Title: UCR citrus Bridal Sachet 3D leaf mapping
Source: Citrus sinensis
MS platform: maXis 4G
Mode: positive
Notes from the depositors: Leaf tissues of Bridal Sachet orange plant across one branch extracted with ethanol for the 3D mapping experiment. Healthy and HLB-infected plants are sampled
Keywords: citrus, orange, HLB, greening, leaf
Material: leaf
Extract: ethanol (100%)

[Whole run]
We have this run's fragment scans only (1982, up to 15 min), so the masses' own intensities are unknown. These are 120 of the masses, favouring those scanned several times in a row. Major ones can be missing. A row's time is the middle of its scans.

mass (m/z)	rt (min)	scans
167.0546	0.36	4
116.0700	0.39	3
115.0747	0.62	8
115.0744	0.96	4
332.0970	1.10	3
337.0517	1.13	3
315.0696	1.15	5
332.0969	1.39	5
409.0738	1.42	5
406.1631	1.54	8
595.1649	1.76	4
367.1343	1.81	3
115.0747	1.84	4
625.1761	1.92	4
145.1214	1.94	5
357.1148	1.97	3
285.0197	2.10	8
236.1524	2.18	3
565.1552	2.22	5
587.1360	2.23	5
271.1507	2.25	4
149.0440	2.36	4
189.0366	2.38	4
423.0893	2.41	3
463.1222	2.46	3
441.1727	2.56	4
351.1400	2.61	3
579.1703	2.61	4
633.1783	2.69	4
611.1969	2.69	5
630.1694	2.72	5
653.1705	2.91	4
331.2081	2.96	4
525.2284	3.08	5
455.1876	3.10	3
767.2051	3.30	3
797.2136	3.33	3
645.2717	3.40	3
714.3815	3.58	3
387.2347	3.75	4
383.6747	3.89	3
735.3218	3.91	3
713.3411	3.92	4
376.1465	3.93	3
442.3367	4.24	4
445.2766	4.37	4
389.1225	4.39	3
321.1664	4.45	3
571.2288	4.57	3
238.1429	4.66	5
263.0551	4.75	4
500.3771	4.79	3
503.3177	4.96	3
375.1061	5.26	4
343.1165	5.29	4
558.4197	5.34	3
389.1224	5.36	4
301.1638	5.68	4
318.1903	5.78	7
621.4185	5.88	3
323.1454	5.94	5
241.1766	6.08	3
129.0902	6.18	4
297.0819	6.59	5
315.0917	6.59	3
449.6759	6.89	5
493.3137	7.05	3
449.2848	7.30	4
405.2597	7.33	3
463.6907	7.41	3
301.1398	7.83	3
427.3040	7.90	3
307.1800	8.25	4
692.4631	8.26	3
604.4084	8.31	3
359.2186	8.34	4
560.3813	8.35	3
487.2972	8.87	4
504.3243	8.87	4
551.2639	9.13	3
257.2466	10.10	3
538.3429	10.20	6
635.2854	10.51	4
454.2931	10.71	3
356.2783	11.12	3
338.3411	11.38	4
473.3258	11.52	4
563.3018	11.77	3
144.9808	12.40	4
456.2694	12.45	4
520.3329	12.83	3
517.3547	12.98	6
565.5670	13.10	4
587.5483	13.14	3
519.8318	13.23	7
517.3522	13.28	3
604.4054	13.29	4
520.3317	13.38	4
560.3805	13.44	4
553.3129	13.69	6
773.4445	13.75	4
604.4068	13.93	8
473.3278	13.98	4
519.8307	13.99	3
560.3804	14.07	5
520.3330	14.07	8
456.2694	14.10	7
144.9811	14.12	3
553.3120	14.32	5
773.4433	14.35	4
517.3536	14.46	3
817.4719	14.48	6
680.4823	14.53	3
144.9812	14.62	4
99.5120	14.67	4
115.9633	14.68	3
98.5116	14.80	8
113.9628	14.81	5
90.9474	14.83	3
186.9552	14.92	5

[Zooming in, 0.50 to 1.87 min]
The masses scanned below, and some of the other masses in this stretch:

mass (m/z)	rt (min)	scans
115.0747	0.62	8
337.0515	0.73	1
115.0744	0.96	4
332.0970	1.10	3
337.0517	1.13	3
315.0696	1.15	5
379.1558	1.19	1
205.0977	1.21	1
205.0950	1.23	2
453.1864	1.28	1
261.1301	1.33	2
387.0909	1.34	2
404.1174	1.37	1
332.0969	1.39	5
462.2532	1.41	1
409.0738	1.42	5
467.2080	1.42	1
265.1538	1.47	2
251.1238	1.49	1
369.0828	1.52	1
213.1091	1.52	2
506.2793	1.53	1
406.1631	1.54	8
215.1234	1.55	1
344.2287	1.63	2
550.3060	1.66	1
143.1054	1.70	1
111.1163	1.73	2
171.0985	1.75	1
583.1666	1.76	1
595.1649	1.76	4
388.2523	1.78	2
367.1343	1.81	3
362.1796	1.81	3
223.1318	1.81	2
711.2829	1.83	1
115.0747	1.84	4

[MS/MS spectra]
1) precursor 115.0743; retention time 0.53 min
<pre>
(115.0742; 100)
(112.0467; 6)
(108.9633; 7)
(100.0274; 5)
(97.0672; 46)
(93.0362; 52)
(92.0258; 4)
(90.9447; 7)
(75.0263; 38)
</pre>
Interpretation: Ion formula C6H11O2+; adduct and structure open. This scan alone may not settle the call.

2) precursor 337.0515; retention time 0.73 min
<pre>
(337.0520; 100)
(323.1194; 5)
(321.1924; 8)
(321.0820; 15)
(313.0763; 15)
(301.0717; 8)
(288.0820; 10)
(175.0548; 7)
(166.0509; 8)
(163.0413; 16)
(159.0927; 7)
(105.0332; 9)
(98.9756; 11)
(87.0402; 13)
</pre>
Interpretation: Ion formula C13H14NaO9+; adduct and structure open. Another ion of the same compound would help confirm this.

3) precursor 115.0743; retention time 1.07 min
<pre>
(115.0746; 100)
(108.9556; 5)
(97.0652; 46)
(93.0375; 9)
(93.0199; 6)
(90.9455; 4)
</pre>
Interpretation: C6H11O2+; most likely C6H10O2 as [M+H]+. No structure assigned.
Peak assignments: 97.0652 = C6H9O+ (loss of H2O); 115.0746 = C6H11O2+ (precursor)
Possible structures for C6H10O2 [M+H]+ (probability): Hexane-2,5-dione, CC(=O)CCC(C)=O (18%); 5-Hexanolide, CC1CCCC(=O)O1 (4%); Gamma-Caprolactone, CCC1CCC(=O)O1 (3%); other (75%)

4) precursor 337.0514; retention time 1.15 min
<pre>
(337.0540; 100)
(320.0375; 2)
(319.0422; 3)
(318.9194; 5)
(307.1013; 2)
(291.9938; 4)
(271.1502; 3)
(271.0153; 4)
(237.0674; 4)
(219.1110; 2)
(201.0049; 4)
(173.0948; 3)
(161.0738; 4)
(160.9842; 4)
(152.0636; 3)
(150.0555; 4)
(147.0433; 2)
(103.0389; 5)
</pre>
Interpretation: Ion formula C13H14NaO9+; adduct and structure open. Another ion of the same compound would help confirm this.

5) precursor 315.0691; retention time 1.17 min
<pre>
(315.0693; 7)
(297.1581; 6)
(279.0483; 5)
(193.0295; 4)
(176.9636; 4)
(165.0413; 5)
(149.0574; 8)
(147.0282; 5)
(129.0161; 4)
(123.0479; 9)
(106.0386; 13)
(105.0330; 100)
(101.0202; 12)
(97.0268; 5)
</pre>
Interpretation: Best ion formula, uncertain: C13H15O9+. Another ion of the same compound would help confirm this.
Peak assignments: 97.0268 = C5H5O2+; 105.0330 = C7H5O+; 147.0282 = C5H7O5+; 279.0483 = C13H11O7+ (loss of 2 H2O); 315.0693 = C13H15O9+ (precursor)

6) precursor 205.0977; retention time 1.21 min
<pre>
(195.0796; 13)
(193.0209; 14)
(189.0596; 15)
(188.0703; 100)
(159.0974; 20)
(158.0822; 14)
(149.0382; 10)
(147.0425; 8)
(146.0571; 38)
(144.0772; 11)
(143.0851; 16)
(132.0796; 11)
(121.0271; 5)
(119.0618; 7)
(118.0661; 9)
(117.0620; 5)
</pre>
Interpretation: C11H13N2O2+; most likely C11H12N2O2 as [M+H]+. No structure assigned.

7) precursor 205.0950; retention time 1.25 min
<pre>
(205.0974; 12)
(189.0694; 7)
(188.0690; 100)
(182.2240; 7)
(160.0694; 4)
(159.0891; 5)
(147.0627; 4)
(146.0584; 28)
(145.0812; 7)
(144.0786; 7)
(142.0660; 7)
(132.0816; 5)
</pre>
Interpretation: [M+H]+ of C11H12N2O2, probably Tryptophan, NC(Cc1c[nH]c2ccccc12)C(=O)O. This scan alone may not settle the call.
Peak assignments: 132.0816 = C9H10N+ (loss of C2H3NO2); 142.0660 = C10H8N+ (loss of CH5NO2); 146.0584 = C9H8NO+ (loss of C2H5NO); 188.0690 = C11H10NO2+ (loss of NH3); 205.0974 = C11H13N2O2+ (precursor)
Possible structures for C11H12N2O2 [M+H]+ (probability): Tryptophan, NC(Cc1c[nH]c2ccccc12)C(=O)O (84%); other (16%)

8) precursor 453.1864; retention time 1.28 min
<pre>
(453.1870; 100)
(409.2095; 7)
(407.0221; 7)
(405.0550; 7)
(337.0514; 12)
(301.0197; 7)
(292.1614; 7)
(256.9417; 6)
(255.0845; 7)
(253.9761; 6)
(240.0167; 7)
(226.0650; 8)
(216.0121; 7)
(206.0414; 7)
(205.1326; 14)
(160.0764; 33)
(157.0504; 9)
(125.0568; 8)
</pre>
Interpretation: C21H29N2O9+; most likely C21H28N2O9 as [M+H]+. No structure assigned. This scan alone may not settle the call.
Peak assignments: 157.0504 = C7H9O4+; 160.0764 = C10H10NO+; 205.1326 = C12H17N2O+; 216.0121 = C7H6NO7+; 255.0845 = C12H15O6+; 337.0514 = C15H13O9+; 453.1870 = C21H29N2O9+ (precursor)

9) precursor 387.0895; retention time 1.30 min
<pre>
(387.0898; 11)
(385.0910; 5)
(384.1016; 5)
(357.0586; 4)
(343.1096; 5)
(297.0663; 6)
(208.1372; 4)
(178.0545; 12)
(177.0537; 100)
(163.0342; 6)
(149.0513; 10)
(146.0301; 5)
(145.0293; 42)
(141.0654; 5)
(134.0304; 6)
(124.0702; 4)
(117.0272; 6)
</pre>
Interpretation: C16H19O11+; most likely C16H18O11 as [M+H]+. No structure assigned. This scan alone may not settle the call.
Peak assignments: 145.0293 = C9H5O2+; 177.0537 = C10H9O3+; 387.0898 = C16H19O11+ (precursor)
Possible structures for C16H18O11 [M+H]+ (probability): O-Feruloylgalactaric acid, COc1cc(C=CC(=O)OC(C(=O)O)C(O)C(O)C(O)C(=O)O)ccc1O (26%); other (74%)

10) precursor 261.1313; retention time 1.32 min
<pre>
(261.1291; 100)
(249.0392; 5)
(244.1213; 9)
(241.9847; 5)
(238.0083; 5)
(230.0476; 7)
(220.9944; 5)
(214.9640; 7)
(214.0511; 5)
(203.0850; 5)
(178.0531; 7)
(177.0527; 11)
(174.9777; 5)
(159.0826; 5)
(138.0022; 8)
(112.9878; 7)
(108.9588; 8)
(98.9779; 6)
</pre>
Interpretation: Ion formula C10H22NaO6+; adduct and structure open. Another ion of the same compound would help confirm this.

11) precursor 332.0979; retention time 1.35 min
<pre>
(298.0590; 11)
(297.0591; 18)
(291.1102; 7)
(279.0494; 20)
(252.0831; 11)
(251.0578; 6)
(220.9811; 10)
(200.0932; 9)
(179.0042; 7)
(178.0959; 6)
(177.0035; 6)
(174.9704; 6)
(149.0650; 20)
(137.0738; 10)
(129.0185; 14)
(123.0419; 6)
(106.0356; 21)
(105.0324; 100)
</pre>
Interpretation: C13H18NO9+; most likely C13H14O9 as [M+NH4]+. No structure assigned. This scan alone may not settle the call.
Peak assignments: 105.0324 = C7H5O+; 129.0185 = C5H5O4+; 177.0035 = C5H5O7+; 279.0494 = C13H11O7+ (loss of 2 H2O + NH3); 297.0591 = C13H13O8+ (loss of H2O + NH3)
Possible structures for C13H14O9 [M+NH4]+ (probability): 2-benzoyloxy-3,4,5-trihydroxyhexanedioic acid, O=C(OC(C(=O)O)C(O)C(O)C(O)C(=O)O)c1ccccc1 (45%); O=C(OC(C(O)C(=O)O)C(O)C(O)C(=O)O)c1ccccc1 (in silico) (4%); other (51%)

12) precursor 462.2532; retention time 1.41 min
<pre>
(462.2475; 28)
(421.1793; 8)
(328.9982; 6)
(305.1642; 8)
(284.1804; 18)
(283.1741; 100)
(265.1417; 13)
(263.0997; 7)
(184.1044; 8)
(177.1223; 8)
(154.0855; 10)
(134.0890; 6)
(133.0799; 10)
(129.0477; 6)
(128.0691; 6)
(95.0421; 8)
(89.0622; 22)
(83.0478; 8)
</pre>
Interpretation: C18H40NO12+; most likely C18H36O12 as [M+NH4]+. No structure assigned. Likely class: Organooxygen compounds. This scan alone may not settle the call.
Peak assignments: 83.0478 = C5H7O+; 154.0855 = C8H12NO2+; 283.1741 = C12H27O7+; 462.2475 = C18H40NO12+ (precursor)
Possible structures for C18H36O12 [M+NH4]+ (probability): OCCOCCOCCOCCOCCOCCOC1OC(CO)C(O)C(O)C1O (in silico) (18%); other (82%)

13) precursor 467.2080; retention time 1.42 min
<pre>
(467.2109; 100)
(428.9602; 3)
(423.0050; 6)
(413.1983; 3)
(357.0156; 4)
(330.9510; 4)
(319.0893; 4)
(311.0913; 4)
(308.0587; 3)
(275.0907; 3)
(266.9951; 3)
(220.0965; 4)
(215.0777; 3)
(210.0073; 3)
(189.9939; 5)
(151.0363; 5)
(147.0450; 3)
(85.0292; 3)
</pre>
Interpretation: Elutes with scan 12, and together they fit one molecule, C18H36O12, as [M+NH4]+ there and [M+Na]+ here. That would make the ion C18H36NaO12+.

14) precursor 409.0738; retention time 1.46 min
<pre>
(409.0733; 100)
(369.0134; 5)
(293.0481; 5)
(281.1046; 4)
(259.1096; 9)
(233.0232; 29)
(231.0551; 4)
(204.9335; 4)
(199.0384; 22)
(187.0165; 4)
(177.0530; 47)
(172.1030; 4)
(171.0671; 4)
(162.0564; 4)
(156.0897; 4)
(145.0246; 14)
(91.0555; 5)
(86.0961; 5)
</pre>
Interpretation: [M+Na]+ of C16H18O11, probably O-Feruloylgalactaric acid, COc1cc(C=CC(=O)OC(C(=O)O)C(O)C(O)C(O)C(=O)O)ccc1O. Likely class: Organooxygen compounds. This scan alone may not settle the call.
Peak assignments: 145.0246 = C7H6NaO2+; 199.0384 = C12H7O3+; 409.0733 = C16H18NaO11+ (precursor)
Possible structures for C16H18O11 [M+Na]+ (probability): O-Feruloylgalactaric acid, COc1cc(C=CC(=O)OC(C(=O)O)C(O)C(O)C(O)C(=O)O)ccc1O (80%); other (20%)

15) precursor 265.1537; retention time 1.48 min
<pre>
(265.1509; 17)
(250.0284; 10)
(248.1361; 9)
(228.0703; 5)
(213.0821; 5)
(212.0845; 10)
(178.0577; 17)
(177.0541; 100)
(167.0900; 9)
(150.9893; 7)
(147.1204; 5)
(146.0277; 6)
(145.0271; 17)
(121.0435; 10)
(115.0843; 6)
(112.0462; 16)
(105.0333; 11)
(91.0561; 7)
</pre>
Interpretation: Tentatively Feruloylputrescine, COc1cc(C=CC(=O)NCCCCN)ccc1O (C14H20N2O3, [M+H]+). Likely class: Cinnamic acids and derivatives.
Peak assignments: 105.0333 = C7H5O+; 145.0271 = C9H5O2+; 177.0541 = C10H9O3+ (loss of C4H12N2); 265.1509 = C14H21N2O3+ (precursor)
Possible structures for C14H20N2O3 [M+H]+ (probability): Feruloylputrescine, COc1cc(C=CC(=O)NCCCCN)ccc1O (52%); COc1ccc(C=CC(=O)NCCCCN)cc1O (7%); other (41%)

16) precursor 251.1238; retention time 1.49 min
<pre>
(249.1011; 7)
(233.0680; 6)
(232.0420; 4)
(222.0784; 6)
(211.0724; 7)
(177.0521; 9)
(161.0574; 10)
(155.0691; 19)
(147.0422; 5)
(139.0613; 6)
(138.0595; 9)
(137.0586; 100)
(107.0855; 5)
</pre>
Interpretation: Low-mass fragments fit 107.0855 C8H11+. Candidate ion formulas, none certain: C9H19N2O6+, score 0.15. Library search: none.

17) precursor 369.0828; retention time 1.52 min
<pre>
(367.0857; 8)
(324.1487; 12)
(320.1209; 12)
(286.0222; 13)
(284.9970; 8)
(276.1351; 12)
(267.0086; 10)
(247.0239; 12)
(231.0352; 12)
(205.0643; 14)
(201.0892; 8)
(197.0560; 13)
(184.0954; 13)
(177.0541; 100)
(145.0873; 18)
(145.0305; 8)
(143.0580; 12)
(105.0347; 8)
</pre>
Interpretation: C16H17O10+; most likely C16H16O10 as [M+H]+. No structure assigned. This scan alone may not settle the call.
Peak assignments: 177.0541 = C10H9O3+; 201.0892 = C13H13O2+; 205.0643 = C15H9O+; 247.0239 = C12H7O6+

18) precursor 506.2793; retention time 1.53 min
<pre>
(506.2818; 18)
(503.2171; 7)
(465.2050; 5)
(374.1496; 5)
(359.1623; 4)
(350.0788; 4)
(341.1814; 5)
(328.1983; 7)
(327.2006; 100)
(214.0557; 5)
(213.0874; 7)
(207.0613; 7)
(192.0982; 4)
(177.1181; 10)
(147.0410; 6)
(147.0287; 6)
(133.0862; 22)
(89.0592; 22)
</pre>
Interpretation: C20H44NO13+; most likely C20H40O13 as [M+NH4]+. No structure assigned. Likely class: Organooxygen compounds. This scan alone may not settle the call.
Peak assignments: 89.0592 = C4H9O2+; 133.0862 = C6H13O3+; 147.0287 = C5H7O5+; 214.0557 = C5H12NO8+; 327.2006 = C14H31O8+; 328.1983 = C13H30NO8+; 341.1814 = C14H29O9+; 506.2818 = C20H44NO13+ (precursor)
Possible structures for C20H40O13 [M+NH4]+ (probability): OCCOCCOCCOCCOCCOCCOCCOC1OC(CO)C(O)C(O)C1O (in silico) (16%); other (84%)

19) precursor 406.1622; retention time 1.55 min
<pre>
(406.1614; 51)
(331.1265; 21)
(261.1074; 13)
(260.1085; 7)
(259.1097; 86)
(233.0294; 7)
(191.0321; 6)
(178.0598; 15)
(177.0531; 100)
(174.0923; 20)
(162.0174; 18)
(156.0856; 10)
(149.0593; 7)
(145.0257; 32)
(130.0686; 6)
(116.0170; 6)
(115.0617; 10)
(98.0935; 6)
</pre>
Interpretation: Ion formula C24H24NO5+; adduct and structure open. This scan alone may not settle the call.
Peak assignments: 149.0593 = C9H9O2+; 174.0923 = C11H12NO+; 177.0531 = C10H9O3+; 191.0321 = C10H7O4+; 259.1097 = C19H15O+; 260.1085 = C18H14NO+; 406.1614 = C24H24NO5+ (precursor)

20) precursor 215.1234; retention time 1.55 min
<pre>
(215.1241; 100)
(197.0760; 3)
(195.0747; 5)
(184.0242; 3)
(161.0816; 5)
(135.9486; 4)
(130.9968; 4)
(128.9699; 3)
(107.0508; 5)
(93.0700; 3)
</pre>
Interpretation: Best ion formula, uncertain: C9H20NaO4+. Another ion of the same compound would help confirm this.

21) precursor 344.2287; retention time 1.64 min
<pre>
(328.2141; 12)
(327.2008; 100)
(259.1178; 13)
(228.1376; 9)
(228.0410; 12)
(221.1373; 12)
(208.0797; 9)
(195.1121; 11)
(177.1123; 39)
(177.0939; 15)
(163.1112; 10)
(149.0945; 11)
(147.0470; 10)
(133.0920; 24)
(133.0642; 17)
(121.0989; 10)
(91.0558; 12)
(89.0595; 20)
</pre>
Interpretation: [M+NH4]+ of C14H30O8, probably heptaethylene glycol, OCCOCCOCCOCCOCCOCCOCCO. Likely class: Organooxygen compounds. This scan alone may not settle the call.
Peak assignments: 89.0595 = C4H9O2+; 133.0642 = C9H9O+; 149.0945 = C10H13O+; 163.1112 = C11H15O+; 177.1123 = C8H17O4+; 327.2008 = C14H31O8+ (loss of NH3)
Possible structures for C14H30O8 [M+NH4]+ (probability): heptaethylene glycol, OCCOCCOCCOCCOCCOCCOCCO (89%); other (11%)

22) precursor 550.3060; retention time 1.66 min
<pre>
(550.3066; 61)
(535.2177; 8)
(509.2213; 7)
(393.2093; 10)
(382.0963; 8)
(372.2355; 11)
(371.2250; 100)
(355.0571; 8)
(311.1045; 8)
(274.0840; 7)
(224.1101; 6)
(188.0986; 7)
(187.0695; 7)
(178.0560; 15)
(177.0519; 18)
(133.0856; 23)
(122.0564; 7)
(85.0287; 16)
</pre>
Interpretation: C22H48NO14+; most likely C22H44O14 as [M+NH4]+. No structure assigned. Likely class: Organooxygen compounds. This scan alone may not settle the call.
Peak assignments: 85.0287 = C4H5O2+; 133.0856 = C6H13O3+; 224.1101 = C8H18NO6+; 371.2250 = C16H35O9+; 372.2355 = C19H34NO6+; 550.3066 = C22H48NO14+ (precursor)
Possible structures for C22H44O14 [M+NH4]+ (probability): OCCOCCOCCOCCOCCOCCOCCOCCOC1OC(CO)C(O)C(O)C1O (in silico) (16%); other (84%)

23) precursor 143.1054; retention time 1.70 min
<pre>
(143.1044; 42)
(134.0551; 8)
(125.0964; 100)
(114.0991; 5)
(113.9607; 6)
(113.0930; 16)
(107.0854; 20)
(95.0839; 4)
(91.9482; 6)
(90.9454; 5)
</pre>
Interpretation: C8H15O2+; most likely C8H14O2 as [M+H]+. No structure assigned. This scan alone may not settle the call.
Peak assignments: 95.0839 = C7H11+ (loss of CH4O2); 107.0854 = C8H11+ (loss of 2 H2O); 125.0964 = C8H13O+ (loss of H2O); 143.1044 = C8H15O2+ (precursor)
Possible structures for C8H14O2 [M+H]+ (probability): gamma-Octanolactone, CCCCC1CCC(=O)O1 (31%); 2,5-dimethyl-4-oxohexanal, CC(C=O)CC(=O)C(C)C (4%); 2-ethyl-2-methyloxan-3-one, CCC1(C)OCCCC1=O (3%); other (62%)

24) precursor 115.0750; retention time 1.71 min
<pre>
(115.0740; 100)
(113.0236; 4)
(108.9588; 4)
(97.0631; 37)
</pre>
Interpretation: C6H11O2+; most likely C6H10O2 as [M+H]+. No structure assigned.
Peak assignments: 97.0631 = C6H9O+ (loss of H2O); 115.0740 = C6H11O2+ (precursor)

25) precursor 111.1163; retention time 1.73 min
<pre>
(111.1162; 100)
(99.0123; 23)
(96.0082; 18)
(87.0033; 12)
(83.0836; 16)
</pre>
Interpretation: Best ion formula, uncertain: C8H15+. This scan alone may not settle the call.

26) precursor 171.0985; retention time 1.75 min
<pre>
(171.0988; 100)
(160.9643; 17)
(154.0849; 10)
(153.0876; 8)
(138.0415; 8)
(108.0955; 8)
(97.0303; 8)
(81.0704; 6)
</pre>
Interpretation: Best ion formula, uncertain: C7H16NaO3+. Another ion of the same compound would help confirm this.

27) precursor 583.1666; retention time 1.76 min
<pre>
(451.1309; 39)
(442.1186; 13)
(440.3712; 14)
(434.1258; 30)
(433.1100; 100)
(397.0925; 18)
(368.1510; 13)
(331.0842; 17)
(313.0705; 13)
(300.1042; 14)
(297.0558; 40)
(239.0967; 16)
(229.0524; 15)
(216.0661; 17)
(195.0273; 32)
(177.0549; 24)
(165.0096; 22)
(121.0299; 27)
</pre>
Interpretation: C26H31O15+; most likely C26H30O15 as [M+H]+. No structure assigned. This scan alone may not settle the call.
Peak assignments: 177.0549 = C10H9O3+; 195.0273 = C9H7O5+; 229.0524 = C6H13O9+; 313.0705 = C17H13O6+; 331.0842 = C10H19O12+; 397.0925 = C14H21O13+; 433.1100 = C21H21O10+

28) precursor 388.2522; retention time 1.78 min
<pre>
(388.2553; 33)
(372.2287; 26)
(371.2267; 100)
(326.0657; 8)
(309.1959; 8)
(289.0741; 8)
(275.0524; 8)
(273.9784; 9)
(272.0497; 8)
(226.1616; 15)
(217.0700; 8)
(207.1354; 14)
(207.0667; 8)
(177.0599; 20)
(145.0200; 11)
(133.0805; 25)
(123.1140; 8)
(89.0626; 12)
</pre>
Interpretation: [M+NH4]+ of C16H34O9, probably Octaethylene glycol, OCCOCCOCCOCCOCCOCCOCCOCCO. Likely class: Organooxygen compounds. This scan alone may not settle the call.
Peak assignments: 207.1354 = C13H19O2+; 371.2267 = C16H35O9+ (loss of NH3); 388.2553 = C16H38NO9+ (precursor)
Possible structures for C16H34O9 [M+NH4]+ (probability): Octaethylene glycol, OCCOCCOCCOCCOCCOCCOCCOCCO (85%); other (15%)

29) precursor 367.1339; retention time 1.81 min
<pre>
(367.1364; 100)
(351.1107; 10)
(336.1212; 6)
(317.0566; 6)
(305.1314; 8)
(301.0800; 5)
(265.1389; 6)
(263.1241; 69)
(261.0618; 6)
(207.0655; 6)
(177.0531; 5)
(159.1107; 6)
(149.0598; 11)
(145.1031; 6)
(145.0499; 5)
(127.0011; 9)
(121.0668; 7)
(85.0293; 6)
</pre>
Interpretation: Best ion formula, uncertain: C16H24NaO8+. This scan alone may not settle the call.
Peak assignments: 85.0293 = C4H5O2+; 145.0499 = C6H9O4+; 149.0598 = C9H9O2+; 207.0655 = C11H11O4+; 261.0618 = C10H13O8+; 263.1241 = C13H20NaO4+; 265.1389 = C13H22NaO4+

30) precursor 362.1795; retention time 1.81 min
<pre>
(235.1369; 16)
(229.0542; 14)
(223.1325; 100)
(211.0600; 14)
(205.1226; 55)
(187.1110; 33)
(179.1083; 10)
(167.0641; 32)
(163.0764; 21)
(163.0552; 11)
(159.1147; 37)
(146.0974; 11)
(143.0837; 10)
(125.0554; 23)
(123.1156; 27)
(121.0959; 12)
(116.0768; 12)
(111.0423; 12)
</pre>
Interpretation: C16H28NO8+; most likely C16H24O8 as [M+NH4]+. No structure assigned. This scan alone may not settle the call.
Peak assignments: 111.0423 = C6H7O2+; 123.1156 = C9H15+; 143.0837 = C11H11+; 159.1147 = C12H15+; 163.0552 = C13H7+; 187.1110 = C13H15O+; 205.1226 = C13H17O2+; 223.1325 = C13H19O3+

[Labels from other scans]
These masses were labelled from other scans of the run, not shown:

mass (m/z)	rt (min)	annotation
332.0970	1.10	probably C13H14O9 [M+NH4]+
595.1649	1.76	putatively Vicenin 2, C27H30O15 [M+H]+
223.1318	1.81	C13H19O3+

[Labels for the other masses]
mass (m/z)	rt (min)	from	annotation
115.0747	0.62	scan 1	probably C6H11O2+
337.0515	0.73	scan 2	probably C13H14NaO9+
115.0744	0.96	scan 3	probably C6H10O2 [M+H]+
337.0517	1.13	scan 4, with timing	probably [M+Na]+ of the molecule that gives 332.0970 (C13H14O9)
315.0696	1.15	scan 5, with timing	probably [M+H]+ of the molecule that gives 332.0970 (C13H14O9)
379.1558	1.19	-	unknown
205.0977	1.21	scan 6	probably C11H12N2O2 [M+H]+
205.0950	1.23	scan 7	likely Tryptophan, C11H12N2O2 [M+H]+
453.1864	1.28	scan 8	probably C21H28N2O9 [M+H]+
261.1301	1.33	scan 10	probably C10H22NaO6+
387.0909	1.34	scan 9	probably C16H18O11 [M+H]+
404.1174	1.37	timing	probably [M+NH4]+ of the molecule that gives 409.0738 (likely O-Feruloylgalactaric acid)
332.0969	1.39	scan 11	probably C13H14O9 [M+NH4]+
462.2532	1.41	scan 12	probably C18H36O12 [M+NH4]+
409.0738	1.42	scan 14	likely O-Feruloylgalactaric acid, C16H18O11 [M+Na]+
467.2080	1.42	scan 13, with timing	probably [M+Na]+ of the molecule that gives 462.2532 (C18H36O12)
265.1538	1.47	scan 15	tentatively Feruloylputrescine, C14H20N2O3 [M+H]+
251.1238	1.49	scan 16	unknown
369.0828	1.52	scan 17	probably C16H16O10 [M+H]+
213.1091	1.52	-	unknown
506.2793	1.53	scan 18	probably C20H40O13 [M+NH4]+
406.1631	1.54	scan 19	probably C24H24NO5+
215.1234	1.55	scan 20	tentatively C9H20NaO4+
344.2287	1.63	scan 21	likely heptaethylene glycol, C14H30O8 [M+NH4]+, usually a lab contaminant
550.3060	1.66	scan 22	probably C22H44O14 [M+NH4]+
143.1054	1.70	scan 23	probably C8H14O2 [M+H]+
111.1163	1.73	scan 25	tentatively C8H15+
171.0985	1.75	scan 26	tentatively C7H16NaO3+
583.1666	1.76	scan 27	probably C26H30O15 [M+H]+
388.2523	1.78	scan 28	likely Octaethylene glycol, C16H34O9 [M+NH4]+, usually a lab contaminant
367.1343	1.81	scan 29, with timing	probably [M+Na]+ of the molecule that gives 362.1796 (C16H24O8)
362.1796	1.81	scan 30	probably C16H24O8 [M+NH4]+
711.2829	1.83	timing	probably [2M+Na]+ of the molecule that gives 362.1796 (C16H24O8)
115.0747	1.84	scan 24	probably C6H10O2 [M+H]+

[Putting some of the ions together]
- At 1.10 min, 3 masses probably come from one molecule, C13H14O9: 332.0970 [M+NH4]+, 315.0696 [M+H]+ and 337.0517 [M+Na]+.
- At 1.41 min, 2 masses probably come from one molecule, C18H36O12: 462.2532 [M+NH4]+ and 467.2080 [M+Na]+.
- At 1.42 min, 2 masses probably come from one molecule, likely O-Feruloylgalactaric acid (C16H18O11): 409.0738 [M+Na]+ and 404.1174 [M+NH4]+.
- At 1.81 min, 3 masses probably come from one molecule, C16H24O8: 362.1796 [M+NH4]+, 367.1343 [M+Na]+ and 711.2829 [2M+Na]+.